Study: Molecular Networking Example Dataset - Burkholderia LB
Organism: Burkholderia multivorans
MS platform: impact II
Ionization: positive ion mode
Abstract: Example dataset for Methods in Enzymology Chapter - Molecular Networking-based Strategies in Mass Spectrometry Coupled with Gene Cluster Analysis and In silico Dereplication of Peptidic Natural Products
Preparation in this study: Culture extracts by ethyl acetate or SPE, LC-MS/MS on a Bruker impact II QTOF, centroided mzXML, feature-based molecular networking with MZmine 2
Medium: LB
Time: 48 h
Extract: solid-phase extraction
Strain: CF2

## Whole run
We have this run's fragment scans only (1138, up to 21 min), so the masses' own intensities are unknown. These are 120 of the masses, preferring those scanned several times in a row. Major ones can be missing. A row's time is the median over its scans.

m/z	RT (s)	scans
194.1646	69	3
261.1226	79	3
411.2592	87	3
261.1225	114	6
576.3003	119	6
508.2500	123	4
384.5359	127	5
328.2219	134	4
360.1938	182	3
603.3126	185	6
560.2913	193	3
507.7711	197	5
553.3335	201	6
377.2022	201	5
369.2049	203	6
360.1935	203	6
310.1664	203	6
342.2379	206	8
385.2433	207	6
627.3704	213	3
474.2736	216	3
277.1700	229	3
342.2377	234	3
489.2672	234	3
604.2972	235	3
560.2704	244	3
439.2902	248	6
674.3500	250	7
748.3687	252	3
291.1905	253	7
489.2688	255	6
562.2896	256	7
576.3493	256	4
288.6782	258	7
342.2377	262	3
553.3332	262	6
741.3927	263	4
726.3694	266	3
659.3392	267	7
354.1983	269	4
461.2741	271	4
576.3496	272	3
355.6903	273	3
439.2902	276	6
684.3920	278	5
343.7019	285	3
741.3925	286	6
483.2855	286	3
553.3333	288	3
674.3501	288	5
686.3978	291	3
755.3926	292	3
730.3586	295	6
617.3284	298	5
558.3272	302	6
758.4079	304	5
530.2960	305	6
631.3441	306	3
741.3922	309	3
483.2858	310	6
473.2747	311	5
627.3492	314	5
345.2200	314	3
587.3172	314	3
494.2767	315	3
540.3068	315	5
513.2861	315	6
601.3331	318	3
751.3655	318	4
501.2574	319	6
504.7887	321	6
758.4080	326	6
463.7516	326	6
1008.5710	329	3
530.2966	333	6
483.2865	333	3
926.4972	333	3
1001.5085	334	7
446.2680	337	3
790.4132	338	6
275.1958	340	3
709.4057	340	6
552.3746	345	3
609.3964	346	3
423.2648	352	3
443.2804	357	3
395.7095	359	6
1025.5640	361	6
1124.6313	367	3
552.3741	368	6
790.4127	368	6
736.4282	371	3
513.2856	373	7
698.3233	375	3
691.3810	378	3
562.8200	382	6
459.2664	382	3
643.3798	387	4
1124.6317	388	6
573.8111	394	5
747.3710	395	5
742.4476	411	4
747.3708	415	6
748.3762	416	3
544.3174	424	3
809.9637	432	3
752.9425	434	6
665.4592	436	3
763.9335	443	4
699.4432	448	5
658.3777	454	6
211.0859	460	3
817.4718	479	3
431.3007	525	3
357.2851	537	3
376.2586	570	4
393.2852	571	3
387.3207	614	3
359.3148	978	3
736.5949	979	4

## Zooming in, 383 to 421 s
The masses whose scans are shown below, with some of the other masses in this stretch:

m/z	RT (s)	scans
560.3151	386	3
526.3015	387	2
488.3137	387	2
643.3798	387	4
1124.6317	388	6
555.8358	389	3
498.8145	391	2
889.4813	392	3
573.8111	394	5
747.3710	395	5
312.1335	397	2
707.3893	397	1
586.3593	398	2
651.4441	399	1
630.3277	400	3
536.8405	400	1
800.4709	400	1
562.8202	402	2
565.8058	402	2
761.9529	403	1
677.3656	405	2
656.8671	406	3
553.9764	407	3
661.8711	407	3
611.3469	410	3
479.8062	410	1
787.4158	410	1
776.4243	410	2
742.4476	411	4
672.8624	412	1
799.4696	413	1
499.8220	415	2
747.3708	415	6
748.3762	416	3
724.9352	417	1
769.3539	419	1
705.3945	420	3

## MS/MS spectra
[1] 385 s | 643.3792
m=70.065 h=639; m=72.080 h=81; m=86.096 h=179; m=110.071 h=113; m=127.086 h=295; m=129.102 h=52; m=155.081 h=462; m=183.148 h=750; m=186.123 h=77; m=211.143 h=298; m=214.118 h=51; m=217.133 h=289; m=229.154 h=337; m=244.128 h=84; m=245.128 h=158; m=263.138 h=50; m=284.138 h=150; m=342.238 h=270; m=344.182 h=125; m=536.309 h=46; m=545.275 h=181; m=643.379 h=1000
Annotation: Likely formula C33H50N6O7 ([M+H]+, ion C33H51N6O7+). Likely class: Polypeptides. This scan alone may not settle the call.
Annotated peaks: 70.065: C4H8N+ | 72.080: C4H10N+ | 86.096: C5H12N+ | 110.071: C5H8N3+ | 127.086: C6H11N2O+ | 129.102: C6H13N2O+ | 155.081: C7H11N2O2+ | 186.123: C8H16N3O2+ | 211.143: C11H19N2O2+ | 214.118: C9H16N3O3+ | 217.133: C13H17N2O+ | 229.154: C11H21N2O3+ | 244.128: C10H18N3O4+ | 245.128: C14H17N2O2+ | 263.138: C14H19N2O3+ | 284.138: C16H18N3O2+ | 545.275: C26H37N6O7+ (C7H14 lost) | 643.379: precursor

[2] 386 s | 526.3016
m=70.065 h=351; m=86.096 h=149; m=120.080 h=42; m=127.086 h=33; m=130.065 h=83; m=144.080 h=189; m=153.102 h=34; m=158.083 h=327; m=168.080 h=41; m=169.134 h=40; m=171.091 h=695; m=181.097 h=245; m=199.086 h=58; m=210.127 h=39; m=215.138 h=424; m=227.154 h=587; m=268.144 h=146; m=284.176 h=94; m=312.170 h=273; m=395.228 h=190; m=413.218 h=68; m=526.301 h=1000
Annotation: Ion formula probably C28H40N5O5+.
Chance of each structure for C28H39N5O5 [M+H]+: CC(C)CC1NC(C(=O)NCC(=O)N2CCCC2C(=O)NC(C(=O)O)C(C)C)Cc2c[nH]c3cccc1c23 (in silico): 0.11 | something else: 0.89
Annotated peaks: 70.065: C4H8N+ | 86.096: C5H12N+ | 120.080: C8H10N+ | 127.086: C6H11N2O+ | 130.065: C9H8N+ | 144.080: C10H10N+ | 153.102: C8H13N2O+ | 168.080: C12H10N+ | 169.134: C9H17N2O+ | 171.091: C11H11N2+ | 181.097: C9H13N2O2+ | 199.086: C12H11N2O+ | 210.127: C15H16N+ | 215.138: C10H19N2O3+ | 227.154: C15H19N2+ | 268.144: C16H18N3O+ | 284.176: C17H22N3O+ | 312.170: C18H22N3O2+ | 526.301: precursor

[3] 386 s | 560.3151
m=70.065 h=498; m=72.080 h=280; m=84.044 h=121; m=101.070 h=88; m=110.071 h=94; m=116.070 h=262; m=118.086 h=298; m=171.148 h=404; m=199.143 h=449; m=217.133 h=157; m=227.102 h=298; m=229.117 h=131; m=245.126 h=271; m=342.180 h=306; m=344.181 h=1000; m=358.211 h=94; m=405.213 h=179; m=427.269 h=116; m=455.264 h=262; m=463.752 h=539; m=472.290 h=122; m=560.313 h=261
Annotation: Low-mass fragments fit 118.086 C5H12NO2+, 116.070 C5H10NO2+, 101.070 C4H9N2O+, 72.080 C4H10N+, 70.065 C4H8N+. Often a marker: 70.065 (proline immonium); isomers are possible.

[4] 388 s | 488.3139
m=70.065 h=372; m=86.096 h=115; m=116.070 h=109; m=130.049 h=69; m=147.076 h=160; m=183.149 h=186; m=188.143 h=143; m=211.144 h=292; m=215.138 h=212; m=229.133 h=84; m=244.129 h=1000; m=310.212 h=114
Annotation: Low-mass fragments fit 116.070 C5H10NO2+, 86.096 C5H12N+, 70.065 C4H8N+. Often a marker: 70.065 (proline immonium); isomers are possible.

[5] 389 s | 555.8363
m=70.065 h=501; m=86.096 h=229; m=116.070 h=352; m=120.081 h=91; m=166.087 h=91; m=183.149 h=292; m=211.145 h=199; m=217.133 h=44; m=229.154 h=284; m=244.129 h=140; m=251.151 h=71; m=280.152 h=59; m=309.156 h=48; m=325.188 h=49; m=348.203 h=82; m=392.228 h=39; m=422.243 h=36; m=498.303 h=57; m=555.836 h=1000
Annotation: Low-mass fragments fit 116.070 C5H10NO2+, 86.096 C5H12N+, 70.065 C4H8N+. Often a marker: 86.096 (leucine or isoleucine immonium), 70.065 (proline immonium); isomers are possible.

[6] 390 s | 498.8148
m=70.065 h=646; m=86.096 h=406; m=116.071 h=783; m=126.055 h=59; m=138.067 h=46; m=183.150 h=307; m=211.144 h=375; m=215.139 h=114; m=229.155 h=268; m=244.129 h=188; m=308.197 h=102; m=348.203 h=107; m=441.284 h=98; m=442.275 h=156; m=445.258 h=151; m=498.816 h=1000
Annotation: Low-mass fragments fit 116.071 C5H10NO2+, 86.096 C5H12N+, 70.065 C4H8N+. Often a marker: 86.096 (leucine or isoleucine immonium), 70.065 (proline immonium); isomers are possible.

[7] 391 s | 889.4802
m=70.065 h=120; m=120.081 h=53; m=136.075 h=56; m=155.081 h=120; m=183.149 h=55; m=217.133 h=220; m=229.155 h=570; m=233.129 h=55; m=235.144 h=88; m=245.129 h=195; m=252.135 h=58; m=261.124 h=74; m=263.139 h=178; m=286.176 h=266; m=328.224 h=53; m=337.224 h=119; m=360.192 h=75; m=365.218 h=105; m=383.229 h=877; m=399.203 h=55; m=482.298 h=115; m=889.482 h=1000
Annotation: [M+H]+ of C46H64N8O10; a weak lead is CCC(C)C(NC(=O)C1CCCN1C(=O)CNC(=O)C1CCCN1C(=O)C(Cc1ccccc1)NC(=O)C1CCCN1C(=O)C(Cc1ccc(O)cc1)NC(=O)C(N)C(C)C)C(=O)O or something close to it. Likely class: Carboxylic acids and derivatives.
Chance of each structure for C46H64N8O10 [M+H]+: CCC(C)C(NC(=O)C1CCCN1C(=O)CNC(=O)C1CCCN1C(=O)C(Cc1ccccc1)NC(=O)C1CCCN1C(=O)C(Cc1ccc(O)cc1)NC(=O)C(N)C(C)C)C(=O)O: 0.37 | CCC(C)C(NC(=O)C1CCCN1C(=O)CNC(=O)C1CCCN1C(=O)C(Cc1ccccc1)NC(=O)C1CCCN1C(=O)C(NC(=O)C(N)Cc1ccc(O)cc1)C(C)C)C(=O)O (in silico): 0.03 | something else: 0.60
Annotated peaks: 70.065: C4H8N+ | 120.081: C8H10N+ | 136.075: C8H10NO+ | 155.081: C7H11N2O2+ | 217.133: C13H17N2O+ | 229.155: C11H21N2O3+ | 233.129: C13H17N2O2+ | 235.144: C13H19N2O2+ | 252.135: C12H18N3O3+ | 263.139: C14H19N2O3+ | 889.482: precursor

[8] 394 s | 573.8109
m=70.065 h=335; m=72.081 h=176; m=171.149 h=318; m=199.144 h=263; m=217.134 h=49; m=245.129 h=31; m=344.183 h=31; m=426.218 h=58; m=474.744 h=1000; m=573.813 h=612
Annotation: Low-mass fragments fit 72.081 C4H10N+, 70.065 C4H8N+. Often a marker: 70.065 (proline immonium); isomers are possible.

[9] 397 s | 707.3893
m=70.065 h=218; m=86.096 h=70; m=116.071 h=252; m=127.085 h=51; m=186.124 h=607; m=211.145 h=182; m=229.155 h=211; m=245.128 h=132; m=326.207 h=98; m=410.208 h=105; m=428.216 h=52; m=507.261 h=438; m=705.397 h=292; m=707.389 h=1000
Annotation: Low-mass fragments fit 116.071 C5H10NO2+, 86.096 C5H12N+, 70.065 C4H8N+. Often a marker: 70.065 (proline immonium); isomers are possible.

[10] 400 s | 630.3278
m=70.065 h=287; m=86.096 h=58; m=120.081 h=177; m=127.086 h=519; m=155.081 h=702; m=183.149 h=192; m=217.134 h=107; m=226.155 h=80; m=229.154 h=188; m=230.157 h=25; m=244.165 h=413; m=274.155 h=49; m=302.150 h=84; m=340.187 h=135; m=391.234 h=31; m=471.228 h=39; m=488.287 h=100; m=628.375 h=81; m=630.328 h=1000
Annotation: Ion formula probably C30H44N7O8+. This spectrum alone may not be enough to confirm it.
Chance of each structure for C30H43N7O8 [M+H]+: NCCCCC(NC(=O)C1CCC(=O)N1)C(=O)NC(Cc1ccccc1)C(=O)N1CCCC1C(=O)NC(CCC(N)=O)C(=O)O (in silico): 0.11 | something else: 0.89
Annotated peaks: 70.065: C4H8N+ | 86.096: C5H12N+ | 120.081: C8H10N+ | 127.086: C6H11N2O+ | 155.081: C7H11N2O2+ | 217.134: C13H17N2O+ | 226.155: C11H20N3O2+ | 229.154: C11H21N2O3+ | 244.165: C11H22N3O3+ | 488.287: C25H38N5O5+ (C5H6N2O3 lost) | 630.328: precursor

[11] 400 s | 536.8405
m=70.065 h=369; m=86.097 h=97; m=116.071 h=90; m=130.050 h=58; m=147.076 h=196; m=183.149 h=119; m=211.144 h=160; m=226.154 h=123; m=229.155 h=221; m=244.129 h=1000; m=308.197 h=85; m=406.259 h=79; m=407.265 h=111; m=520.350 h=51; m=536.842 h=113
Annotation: Low-mass fragments fit 116.071 C5H10NO2+, 86.097 C5H12N+, 70.065 C4H8N+. Often a marker: 70.065 (proline immonium); isomers are possible.

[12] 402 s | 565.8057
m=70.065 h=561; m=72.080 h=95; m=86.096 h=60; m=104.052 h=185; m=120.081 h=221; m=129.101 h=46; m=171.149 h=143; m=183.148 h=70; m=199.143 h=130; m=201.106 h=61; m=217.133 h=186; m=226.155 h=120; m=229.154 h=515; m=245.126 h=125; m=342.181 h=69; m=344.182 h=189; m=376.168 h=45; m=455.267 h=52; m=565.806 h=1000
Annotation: Low-mass fragments fit 120.081 C8H10N+, 86.096 C5H12N+, 72.080 C4H10N+, 70.065 C4H8N+. Often a marker: 120.081 (phenylalanine immonium), 70.065 (proline immonium); isomers are possible.

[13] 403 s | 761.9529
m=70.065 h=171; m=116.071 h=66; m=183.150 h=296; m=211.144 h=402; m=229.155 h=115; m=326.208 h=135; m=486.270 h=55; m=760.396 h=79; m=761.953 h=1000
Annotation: Low-mass fragments fit 116.071 C5H10NO2+, 70.065 C4H8N+. Often a marker: 70.065 (proline immonium); isomers are possible.

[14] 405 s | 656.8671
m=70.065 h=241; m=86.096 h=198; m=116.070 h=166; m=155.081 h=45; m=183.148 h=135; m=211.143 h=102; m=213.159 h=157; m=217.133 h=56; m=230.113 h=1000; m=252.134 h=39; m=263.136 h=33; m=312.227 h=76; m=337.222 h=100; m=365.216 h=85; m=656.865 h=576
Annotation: Low-mass fragments fit 116.070 C5H10NO2+, 86.096 C5H12N+, 70.065 C4H8N+. Often a marker: 86.096 (leucine or isoleucine immonium), 70.065 (proline immonium); isomers are possible.

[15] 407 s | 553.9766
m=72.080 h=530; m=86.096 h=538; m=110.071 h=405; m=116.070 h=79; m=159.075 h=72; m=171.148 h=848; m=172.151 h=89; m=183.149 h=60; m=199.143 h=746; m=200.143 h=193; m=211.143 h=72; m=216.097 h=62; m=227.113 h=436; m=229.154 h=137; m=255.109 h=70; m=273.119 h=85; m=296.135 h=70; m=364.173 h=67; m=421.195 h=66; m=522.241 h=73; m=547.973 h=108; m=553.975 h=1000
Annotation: Low-mass fragments fit 116.070 C5H10NO2+, 86.096 C5H12N+, 72.080 C4H10N+. Often a marker: 86.096 (leucine or isoleucine immonium); isomers are possible.

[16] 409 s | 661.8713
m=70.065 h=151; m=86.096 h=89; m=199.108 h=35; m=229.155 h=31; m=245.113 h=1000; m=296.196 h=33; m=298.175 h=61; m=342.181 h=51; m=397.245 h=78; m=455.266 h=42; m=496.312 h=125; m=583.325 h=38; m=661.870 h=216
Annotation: Low-mass fragments fit 86.096 C5H12N+, 70.065 C4H8N+. Often a marker: 70.065 (proline immonium); isomers are possible.

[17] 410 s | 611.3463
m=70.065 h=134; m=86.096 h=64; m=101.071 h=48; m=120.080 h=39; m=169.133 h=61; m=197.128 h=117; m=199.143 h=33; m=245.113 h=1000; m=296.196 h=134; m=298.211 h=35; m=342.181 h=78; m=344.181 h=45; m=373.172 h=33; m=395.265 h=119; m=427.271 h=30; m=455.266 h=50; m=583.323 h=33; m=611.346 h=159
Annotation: Low-mass fragments fit 86.096 C5H12N+, 70.065 C4H8N+.

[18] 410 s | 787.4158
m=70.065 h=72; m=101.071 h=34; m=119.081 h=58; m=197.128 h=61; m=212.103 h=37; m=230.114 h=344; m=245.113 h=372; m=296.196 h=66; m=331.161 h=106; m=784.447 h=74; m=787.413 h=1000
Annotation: Low-mass fragments fit 101.071 C4H9N2O+, 70.065 C4H8N+. Often a marker: 70.065 (proline immonium); isomers are possible.

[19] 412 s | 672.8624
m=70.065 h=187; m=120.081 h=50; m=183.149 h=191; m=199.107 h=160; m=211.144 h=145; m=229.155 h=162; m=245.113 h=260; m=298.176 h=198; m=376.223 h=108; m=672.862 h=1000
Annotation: Low-mass fragments fit 120.081 C8H10N+, 70.065 C4H8N+. Often a marker: 120.081 (phenylalanine immonium), 70.065 (proline immonium); isomers are possible.

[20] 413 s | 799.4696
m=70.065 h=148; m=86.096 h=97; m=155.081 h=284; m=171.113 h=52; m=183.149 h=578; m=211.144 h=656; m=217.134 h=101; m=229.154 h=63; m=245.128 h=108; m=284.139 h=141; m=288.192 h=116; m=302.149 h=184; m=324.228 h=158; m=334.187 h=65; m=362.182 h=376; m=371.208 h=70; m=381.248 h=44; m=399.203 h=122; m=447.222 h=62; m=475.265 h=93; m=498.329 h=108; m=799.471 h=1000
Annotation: Ion formula probably C40H63N8O9+.
Annotated peaks: 70.065: C4H8N+ | 86.096: C5H12N+ | 155.081: C7H11N2O2+ | 171.113: C8H15N2O2+ | 211.144: C11H19N2O2+ | 217.134: C13H17N2O+ | 229.154: C11H21N2O3+ | 284.139: C16H18N3O2+ | 302.149: C16H20N3O3+ | 324.228: C17H30N3O3+ | 799.471: precursor

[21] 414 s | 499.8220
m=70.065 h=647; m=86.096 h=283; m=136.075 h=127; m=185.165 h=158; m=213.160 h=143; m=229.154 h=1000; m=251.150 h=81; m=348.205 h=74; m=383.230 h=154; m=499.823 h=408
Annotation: Low-mass fragments fit 86.096 C5H12N+, 70.065 C4H8N+. Often a marker: 86.096 (leucine or isoleucine immonium), 70.065 (proline immonium); isomers are possible.

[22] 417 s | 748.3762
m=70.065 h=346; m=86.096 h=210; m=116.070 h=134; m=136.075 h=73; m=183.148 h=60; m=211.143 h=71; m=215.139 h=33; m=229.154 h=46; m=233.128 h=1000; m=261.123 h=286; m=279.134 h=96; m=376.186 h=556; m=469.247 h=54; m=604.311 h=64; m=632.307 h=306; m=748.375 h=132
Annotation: Likely formula C39H50N6O9 ([M+H]+, ion C39H51N6O9+). What was isolated is the M+1 isotope of that ion.

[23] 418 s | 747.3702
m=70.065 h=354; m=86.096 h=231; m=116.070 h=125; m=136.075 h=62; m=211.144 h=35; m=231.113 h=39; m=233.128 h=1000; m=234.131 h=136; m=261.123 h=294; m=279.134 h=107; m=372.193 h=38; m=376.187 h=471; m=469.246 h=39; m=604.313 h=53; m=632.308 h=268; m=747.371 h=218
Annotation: Likely formula C39H50N6O9 ([M+H]+, ion C39H51N6O9+). Likely class: Polypeptides.
Chance of each structure for C39H50N6O9 [M+H]+: CC(C)CC(NC(=O)C(Cc1ccccc1)NC(=O)C1CCC(=O)N1)C(=O)N1CCCC1C(=O)NC(Cc1ccc(O)cc1)C(=O)N1CCCC1C(=O)O (in silico): 0.16 | something else: 0.84
Annotated peaks: 70.065: C4H8N+ | 86.096: C5H12N+ | 116.070: C5H10NO2+ | 136.075: C8H10NO+ | 233.128: C13H17N2O2+ | 261.123: C14H17N2O3+ | 632.308: C34H42N5O7+ (C5H9NO2 lost) | 747.371: precursor

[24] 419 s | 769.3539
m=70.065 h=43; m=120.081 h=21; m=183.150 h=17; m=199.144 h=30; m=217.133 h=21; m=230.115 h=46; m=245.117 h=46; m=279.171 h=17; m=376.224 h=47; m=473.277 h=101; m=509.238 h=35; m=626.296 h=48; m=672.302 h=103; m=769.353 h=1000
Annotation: Comes out with scan 23, and the two masses fit one molecule, C39H50N6O9, as [M+H]+ there and [M+Na]+ here. The ion is then C39H50N6NaO9+.
Annotated peaks: 70.065: C4H8N+ | 120.081: C8H10N+ | 217.133: C13H17N2O+ | 769.353: precursor

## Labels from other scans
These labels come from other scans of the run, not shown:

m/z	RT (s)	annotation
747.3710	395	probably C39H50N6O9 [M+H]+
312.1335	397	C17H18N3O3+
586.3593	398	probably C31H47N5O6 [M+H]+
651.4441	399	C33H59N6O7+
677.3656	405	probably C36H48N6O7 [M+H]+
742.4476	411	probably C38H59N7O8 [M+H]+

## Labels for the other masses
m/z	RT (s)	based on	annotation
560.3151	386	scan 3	not assigned
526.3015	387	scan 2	tentatively C28H40N5O5+
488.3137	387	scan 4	not assigned
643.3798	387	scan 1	probably C33H50N6O7 [M+H]+
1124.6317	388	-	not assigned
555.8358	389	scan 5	not assigned
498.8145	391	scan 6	not assigned
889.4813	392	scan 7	tentatively CCC(C)C(NC(=O)C1CCCN1C(=O)CNC(=O)C1CCCN1C(=O)C(Cc1ccccc1)NC(=O)C1CCCN1C(=O)C(Cc1ccc(O)cc1)NC(=O)C(N)C(C)C)C(=O)O or an isomer, C46H64N8O10 [M+H]+
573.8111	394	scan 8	not assigned
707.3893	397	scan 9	not assigned
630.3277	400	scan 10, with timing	tentatively C30H44N7O8+, though it may just be [M+2Na-H]+ of the molecule that gives 586.3593 (C31H47N5O6)
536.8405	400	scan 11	not assigned
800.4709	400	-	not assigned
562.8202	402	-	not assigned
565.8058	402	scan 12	not assigned
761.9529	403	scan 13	not assigned
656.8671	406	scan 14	not assigned
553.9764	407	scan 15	not assigned
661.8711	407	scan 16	not assigned
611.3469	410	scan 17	not assigned
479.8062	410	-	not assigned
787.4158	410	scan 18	not assigned
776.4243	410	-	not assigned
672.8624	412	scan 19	not assigned
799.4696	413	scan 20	tentatively C40H63N8O9+
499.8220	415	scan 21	not assigned
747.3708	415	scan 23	probably C39H50N6O9 [M+H]+
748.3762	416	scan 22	perhaps an isotope peak of C39H51N6O9+
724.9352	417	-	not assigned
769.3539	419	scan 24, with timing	probably [M+Na]+ of the molecule that gives 747.3708 (C39H50N6O9)
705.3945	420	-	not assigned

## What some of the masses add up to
- At 415 s, 2 masses probably come from one molecule, C39H50N6O9: 747.3708 [M+H]+ and 769.3539 [M+Na]+.